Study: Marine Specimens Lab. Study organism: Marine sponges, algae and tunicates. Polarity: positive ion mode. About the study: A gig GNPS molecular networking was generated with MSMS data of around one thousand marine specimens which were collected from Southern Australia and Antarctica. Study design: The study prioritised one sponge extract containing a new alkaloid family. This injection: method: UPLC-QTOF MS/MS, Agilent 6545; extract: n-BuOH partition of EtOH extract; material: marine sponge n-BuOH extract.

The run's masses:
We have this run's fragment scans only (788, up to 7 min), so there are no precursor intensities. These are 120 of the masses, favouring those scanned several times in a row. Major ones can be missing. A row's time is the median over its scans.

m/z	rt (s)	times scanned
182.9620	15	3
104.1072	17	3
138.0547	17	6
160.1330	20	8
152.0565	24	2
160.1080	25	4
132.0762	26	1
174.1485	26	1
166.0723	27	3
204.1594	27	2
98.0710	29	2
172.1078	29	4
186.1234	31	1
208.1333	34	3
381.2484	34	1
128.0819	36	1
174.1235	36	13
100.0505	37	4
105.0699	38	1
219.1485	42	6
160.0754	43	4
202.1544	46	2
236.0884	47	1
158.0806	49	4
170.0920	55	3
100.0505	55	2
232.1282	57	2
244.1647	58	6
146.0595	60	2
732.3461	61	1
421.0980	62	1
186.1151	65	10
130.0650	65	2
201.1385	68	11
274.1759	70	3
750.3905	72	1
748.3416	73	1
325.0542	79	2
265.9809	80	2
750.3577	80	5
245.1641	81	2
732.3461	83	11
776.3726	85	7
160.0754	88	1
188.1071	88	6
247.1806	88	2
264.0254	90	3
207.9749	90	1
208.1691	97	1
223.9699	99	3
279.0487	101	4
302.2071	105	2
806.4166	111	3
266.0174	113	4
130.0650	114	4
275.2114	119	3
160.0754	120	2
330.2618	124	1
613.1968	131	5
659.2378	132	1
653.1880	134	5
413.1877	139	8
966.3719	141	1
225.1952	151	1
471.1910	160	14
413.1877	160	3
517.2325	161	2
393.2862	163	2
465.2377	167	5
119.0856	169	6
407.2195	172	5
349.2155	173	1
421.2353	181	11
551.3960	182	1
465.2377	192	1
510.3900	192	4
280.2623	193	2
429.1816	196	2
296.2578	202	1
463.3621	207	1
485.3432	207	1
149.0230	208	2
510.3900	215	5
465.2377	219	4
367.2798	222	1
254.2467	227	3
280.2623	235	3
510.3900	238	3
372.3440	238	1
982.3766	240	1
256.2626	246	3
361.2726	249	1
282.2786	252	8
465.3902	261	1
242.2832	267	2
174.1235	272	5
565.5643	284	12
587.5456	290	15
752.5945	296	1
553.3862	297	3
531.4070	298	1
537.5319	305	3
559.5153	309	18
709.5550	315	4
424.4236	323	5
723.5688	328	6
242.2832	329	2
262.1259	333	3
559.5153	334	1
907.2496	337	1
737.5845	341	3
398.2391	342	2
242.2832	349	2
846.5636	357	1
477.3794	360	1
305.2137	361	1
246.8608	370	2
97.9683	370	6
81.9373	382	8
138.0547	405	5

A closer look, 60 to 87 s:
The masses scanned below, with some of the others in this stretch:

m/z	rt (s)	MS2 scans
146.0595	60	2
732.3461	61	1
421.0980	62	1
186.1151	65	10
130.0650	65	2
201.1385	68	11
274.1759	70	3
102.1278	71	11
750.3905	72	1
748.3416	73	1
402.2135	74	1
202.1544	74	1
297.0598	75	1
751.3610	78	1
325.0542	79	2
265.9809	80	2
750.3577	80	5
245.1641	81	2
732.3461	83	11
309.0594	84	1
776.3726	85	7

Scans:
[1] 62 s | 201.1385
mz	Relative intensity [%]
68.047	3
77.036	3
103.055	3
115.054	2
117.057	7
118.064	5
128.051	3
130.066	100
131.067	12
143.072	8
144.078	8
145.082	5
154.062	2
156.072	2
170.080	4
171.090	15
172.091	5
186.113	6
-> Assigned ions: 171.090 C11H11N2+, 130.066 C9H8N+, 118.064 C8H8N+. Ion C13H17N2+, likely [M+H]+ of C13H16N2; structure open. (p = 0.87) Class: Indoles and derivatives.

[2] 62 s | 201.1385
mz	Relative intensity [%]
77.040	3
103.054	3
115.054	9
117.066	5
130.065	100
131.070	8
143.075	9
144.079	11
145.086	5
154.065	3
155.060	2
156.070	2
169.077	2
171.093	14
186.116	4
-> Assigned ions: 144.079 C10H10N+, 130.065 C9H8N+. Ion C13H17N2+, likely [M+H]+ of C13H16N2; structure open. (p = 0.86) Class: Indoles and derivatives.

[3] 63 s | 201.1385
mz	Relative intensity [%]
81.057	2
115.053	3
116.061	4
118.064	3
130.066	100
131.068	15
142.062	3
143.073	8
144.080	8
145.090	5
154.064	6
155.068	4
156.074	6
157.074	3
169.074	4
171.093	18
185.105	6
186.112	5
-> Assigned product ions: 171.093 C11H11N2+, 144.080 C10H10N+, 130.066 C9H8N+. Ion C13H17N2+, likely [M+H]+ of C13H16N2; structure open. (p = 0.85) Class: Indoles and derivatives.

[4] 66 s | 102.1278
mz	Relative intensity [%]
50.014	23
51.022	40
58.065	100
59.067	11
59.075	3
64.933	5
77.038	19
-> Ion C6H16N+, likely [M+H]+ of C6H15N; structure open. (p = 0.86). Class: Organonitrogen compounds.
Structure candidates, most likely first:
- Triethylamine, CCN(CC)CC as [M+H]+ 41%
- trimethyl(propyl)azanium, CCC[N+](C)(C)C as [M]+ 6%
- N,N-dimethylbutylamine, CCCCN(C)C as [M+H]+ 5%
- hexylamine, CCCCCCN as [M+H]+ 3%
- none of these 45%

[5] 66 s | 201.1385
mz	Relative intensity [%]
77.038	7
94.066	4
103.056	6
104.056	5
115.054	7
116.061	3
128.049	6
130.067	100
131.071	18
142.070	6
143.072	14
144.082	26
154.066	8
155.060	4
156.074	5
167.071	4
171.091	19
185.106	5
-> Tentative composition C13H17N2+. A better scan would help confirm this. Some main peaks are unassigned, so the spectrum may be mixed.

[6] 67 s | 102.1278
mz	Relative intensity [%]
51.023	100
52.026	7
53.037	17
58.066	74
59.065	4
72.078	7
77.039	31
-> Ion C6H16N+, likely [M+H]+ of C6H15N; structure open.

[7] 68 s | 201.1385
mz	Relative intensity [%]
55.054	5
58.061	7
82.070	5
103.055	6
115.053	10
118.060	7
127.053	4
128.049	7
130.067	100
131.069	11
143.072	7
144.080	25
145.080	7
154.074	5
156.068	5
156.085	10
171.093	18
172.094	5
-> Tentative composition C13H17N2+. A better scan would help confirm this. Some main peaks are unassigned, so the spectrum may be mixed.

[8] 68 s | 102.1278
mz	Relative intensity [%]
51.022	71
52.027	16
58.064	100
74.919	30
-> Ion C6H16N+, likely [M+H]+ of C6H15N; structure open.

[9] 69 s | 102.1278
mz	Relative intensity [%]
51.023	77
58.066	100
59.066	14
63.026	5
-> Likely Triethylamine, CCN(CC)CC (C6H15N, [M+H]+). (p = 0.76). Class: Organonitrogen compounds.
Structure candidates for C6H15N [M+H]+, most likely first:
- Triethylamine, CCN(CC)CC 76%
- none of these 24%

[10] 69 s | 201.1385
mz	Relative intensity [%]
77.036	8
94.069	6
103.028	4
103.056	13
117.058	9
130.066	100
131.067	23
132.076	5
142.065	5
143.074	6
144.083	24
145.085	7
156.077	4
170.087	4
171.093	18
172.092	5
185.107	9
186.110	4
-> Ion C13H17N2+, likely [M+H]+ of C13H16N2; structure open. A better scan would help confirm this. (p = 0.76)

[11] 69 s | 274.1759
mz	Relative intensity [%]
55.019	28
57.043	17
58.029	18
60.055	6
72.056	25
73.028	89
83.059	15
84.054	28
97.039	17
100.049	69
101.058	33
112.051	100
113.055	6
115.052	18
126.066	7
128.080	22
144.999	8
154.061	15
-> Fragments with one fitting formula: 100.049 C3H6N3O+, 84.054 C3H6N3+, 73.028 C3H5O2+, 58.029 C2H4NO+, 55.019 C3H3O+. Candidate ion formulas, none certain: C12H24N3O4+ 0.17.

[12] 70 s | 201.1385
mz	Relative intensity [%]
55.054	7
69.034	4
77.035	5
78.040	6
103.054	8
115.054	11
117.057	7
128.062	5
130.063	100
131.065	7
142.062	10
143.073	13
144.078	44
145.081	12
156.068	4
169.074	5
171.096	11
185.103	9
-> Tentative composition C13H17N2+. A better scan would help confirm this. Some main peaks are unassigned, so the spectrum may be mixed.

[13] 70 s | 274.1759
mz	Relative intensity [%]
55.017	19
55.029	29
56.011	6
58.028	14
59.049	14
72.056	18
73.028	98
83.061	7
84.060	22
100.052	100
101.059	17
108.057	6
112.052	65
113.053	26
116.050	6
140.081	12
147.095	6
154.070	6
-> Fragments with one fitting formula: 73.028 C3H5O2+, 59.049 C3H7O+, 58.028 C2H4NO+, 55.029 C2H3N2+, 55.017 C3H3O+. Candidate ion formulas, none certain: C12H24N3O4+ 0.20.

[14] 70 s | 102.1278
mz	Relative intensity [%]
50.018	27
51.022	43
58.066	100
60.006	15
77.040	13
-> Ion C6H16N+, likely [M+H]+ of C6H15N; structure open. (p = 0.95). Class: Organonitrogen compounds.
Structure candidates for C6H15N [M+H]+, most likely first:
- Triethylamine, CCN(CC)CC 37%
- 1,3-Dimethylbutylamine, CC(C)CC(C)N 11%
- N,N-dimethylbutylamine, CCCCN(C)C 7%
- none of these 45%

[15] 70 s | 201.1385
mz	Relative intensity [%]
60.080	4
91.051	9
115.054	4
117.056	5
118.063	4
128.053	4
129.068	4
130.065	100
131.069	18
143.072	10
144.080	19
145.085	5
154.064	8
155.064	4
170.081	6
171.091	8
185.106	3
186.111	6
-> Assigned product ions: 171.091 C11H11N2+, 144.080 C10H10N+, 130.065 C9H8N+, 60.080 C3H10N+. Ion C13H17N2+, likely [M+H]+ of C13H16N2; structure open. (p = 0.85) Class: Indoles and derivatives.

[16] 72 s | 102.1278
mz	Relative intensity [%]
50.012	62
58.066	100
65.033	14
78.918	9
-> Ion C6H16N+, likely [M+H]+ of C6H15N; structure open. (p = 0.95). Class: Organonitrogen compounds.
Structure candidates for C6H15N [M+H]+, most likely first:
- Triethylamine, CCN(CC)CC 37%
- 1,3-Dimethylbutylamine, CC(C)CC(C)N 11%
- hexylamine, CCCCCCN 7%
- N,N-dimethylbutylamine, CCCCN(C)C 7%
- none of these 38%

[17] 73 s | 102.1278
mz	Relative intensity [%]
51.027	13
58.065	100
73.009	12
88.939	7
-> Ion C6H16N+, likely [M+H]+ of C6H15N; structure open. (p = 0.96). Class: Organonitrogen compounds.
Structure candidates for C6H15N [M+H]+, most likely first:
- Triethylamine, CCN(CC)CC 38%
- 1,3-Dimethylbutylamine, CC(C)CC(C)N 9%
- Dipropylamine, CCCNCCC 8%
- none of these 45%

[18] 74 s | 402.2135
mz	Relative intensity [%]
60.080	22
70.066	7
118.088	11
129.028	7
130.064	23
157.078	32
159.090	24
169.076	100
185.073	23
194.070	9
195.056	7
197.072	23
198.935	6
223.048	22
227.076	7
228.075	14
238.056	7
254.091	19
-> Fragments with one fitting formula: 70.066 C4H8N+, 60.080 C3H10N+.

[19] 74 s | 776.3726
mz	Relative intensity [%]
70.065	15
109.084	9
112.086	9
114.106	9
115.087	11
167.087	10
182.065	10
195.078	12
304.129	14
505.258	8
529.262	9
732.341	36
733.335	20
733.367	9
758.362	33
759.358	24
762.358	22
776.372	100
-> Losses from the precursor: H2O to 758.362, HNCO to 733.367. Fragments with one fitting formula: 115.087 C5H11N2O+, 70.065 C4H8N+.

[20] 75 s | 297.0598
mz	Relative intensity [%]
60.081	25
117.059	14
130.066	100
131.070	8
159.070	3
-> Fragments with one fitting formula: 60.081 C3H10N+. Candidate ion formulas, none certain: C10H13F3N2O3P+ 0.26.

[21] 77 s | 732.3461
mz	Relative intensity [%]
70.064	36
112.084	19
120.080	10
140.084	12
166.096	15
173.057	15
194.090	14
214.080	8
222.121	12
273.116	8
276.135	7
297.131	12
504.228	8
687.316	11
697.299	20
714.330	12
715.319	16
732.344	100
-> Losses from the precursor: NH3 to 715.319. Assigned ions: 715.319 C36H43N8O8+, 714.330 C36H44N9O7+, 120.080 C8H10N+, 70.064 C4H8N+. [M+H]+ of C36H45N9O8; a weak lead is cyclotheonamide A, N=C(N)NCCCC1NC(=O)C2CCCN2C(=O)C(NC=O)CNC(=O)C=CC(Cc2ccc(O)cc2)NC(=O)C(Cc2ccccc2)NC(=O)C1=O or something close to it. (p = 0.70)

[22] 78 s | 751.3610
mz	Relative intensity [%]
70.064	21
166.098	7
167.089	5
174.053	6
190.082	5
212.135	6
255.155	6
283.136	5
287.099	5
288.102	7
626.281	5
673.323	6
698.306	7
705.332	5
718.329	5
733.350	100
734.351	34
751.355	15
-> Losses from the precursor: H2O to 733.350. Fragments with one fitting formula: 70.064 C4H8N+. Candidate ion formulas, none certain: C42H50F3N2O7+ 0.29.

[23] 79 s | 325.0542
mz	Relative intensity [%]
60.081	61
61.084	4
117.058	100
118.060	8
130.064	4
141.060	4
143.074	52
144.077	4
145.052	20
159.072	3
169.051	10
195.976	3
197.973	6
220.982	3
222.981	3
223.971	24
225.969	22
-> Fragment formulas: 223.971 C9H7BrNO+, 60.081 C3H10N+. Ion formula C14H18BrN2O2+; adduct and structure open. (p = 0.94).
Structure candidates, most likely first:
- 5-bromohypaphorine, C[N+](C)(C)C(Cc1c[nH]c2ccc(Br)cc12)C(=O)O as [M]+ 18%
- 3-(6-bromo-1H-indol-3-yl)-2-(trimethylazaniumyl)propanoate, C[N+](C)(C)C(Cc1c[nH]c2cc(Br)ccc12)C(=O)[O-] as [M+H]+ 14%
- none of these 68%

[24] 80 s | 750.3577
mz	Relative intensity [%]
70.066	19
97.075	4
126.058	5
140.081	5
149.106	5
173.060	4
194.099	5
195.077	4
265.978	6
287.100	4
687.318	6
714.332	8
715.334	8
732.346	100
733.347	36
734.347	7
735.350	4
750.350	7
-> Assigned ions: 732.346 C41H48F2N3O7+, 70.066 C4H8N+. Formula only (level 4): C41H49F2N3O8, [M+H]+.

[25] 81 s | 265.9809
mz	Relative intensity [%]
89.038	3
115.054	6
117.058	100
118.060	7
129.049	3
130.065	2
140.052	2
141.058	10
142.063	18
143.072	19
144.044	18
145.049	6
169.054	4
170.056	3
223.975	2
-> Candidate ion formulas, none certain: C11H9BrNO2+ 0.12; C9H10Cl2NO2S+ 0.12.

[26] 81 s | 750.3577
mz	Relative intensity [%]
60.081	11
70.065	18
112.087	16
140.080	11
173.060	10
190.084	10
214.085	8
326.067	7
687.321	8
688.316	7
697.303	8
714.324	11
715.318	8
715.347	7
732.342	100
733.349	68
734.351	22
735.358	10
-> Fragments with one fitting formula: 70.065 C4H8N+, 60.081 C3H10N+.

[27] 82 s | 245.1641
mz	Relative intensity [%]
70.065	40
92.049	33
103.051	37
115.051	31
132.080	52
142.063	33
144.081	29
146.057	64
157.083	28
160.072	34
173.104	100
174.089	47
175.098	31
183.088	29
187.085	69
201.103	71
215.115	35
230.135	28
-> Tentative composition C15H21N2O+. A better scan would help confirm this. Some main peaks are unassigned, so the spectrum may be mixed.

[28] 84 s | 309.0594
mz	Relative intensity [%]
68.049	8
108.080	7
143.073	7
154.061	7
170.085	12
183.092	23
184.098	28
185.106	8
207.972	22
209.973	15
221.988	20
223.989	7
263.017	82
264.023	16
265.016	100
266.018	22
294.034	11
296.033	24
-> Losses from the precursor: C2H6O to 263.017.

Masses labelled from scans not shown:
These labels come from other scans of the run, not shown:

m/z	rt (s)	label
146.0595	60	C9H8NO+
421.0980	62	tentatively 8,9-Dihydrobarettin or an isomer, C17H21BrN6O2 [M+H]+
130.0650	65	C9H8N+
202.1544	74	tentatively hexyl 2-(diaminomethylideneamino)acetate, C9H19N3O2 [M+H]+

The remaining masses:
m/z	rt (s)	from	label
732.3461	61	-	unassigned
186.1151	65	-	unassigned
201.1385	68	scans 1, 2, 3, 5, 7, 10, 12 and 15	probably C13H16N2 [M+H]+
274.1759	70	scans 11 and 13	unassigned
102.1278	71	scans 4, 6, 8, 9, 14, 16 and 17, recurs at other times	likely Triethylamine, C6H15N [M+H]+, usually a lab contaminant (perhaps background, or a peak's tail)
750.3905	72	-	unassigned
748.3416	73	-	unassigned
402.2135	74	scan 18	unassigned
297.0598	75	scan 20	unassigned
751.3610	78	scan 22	unassigned
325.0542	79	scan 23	C14H18BrN2O2+
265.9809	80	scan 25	unassigned
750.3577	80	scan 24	probably C41H49F2N3O8 [M+H]+
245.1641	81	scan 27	tentatively C15H21N2O+ (the spectrum may be mixed)
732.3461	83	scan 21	tentatively cyclotheonamide A or an isomer, C36H45N9O8 [M+H]+
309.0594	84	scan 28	unassigned
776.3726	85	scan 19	unassigned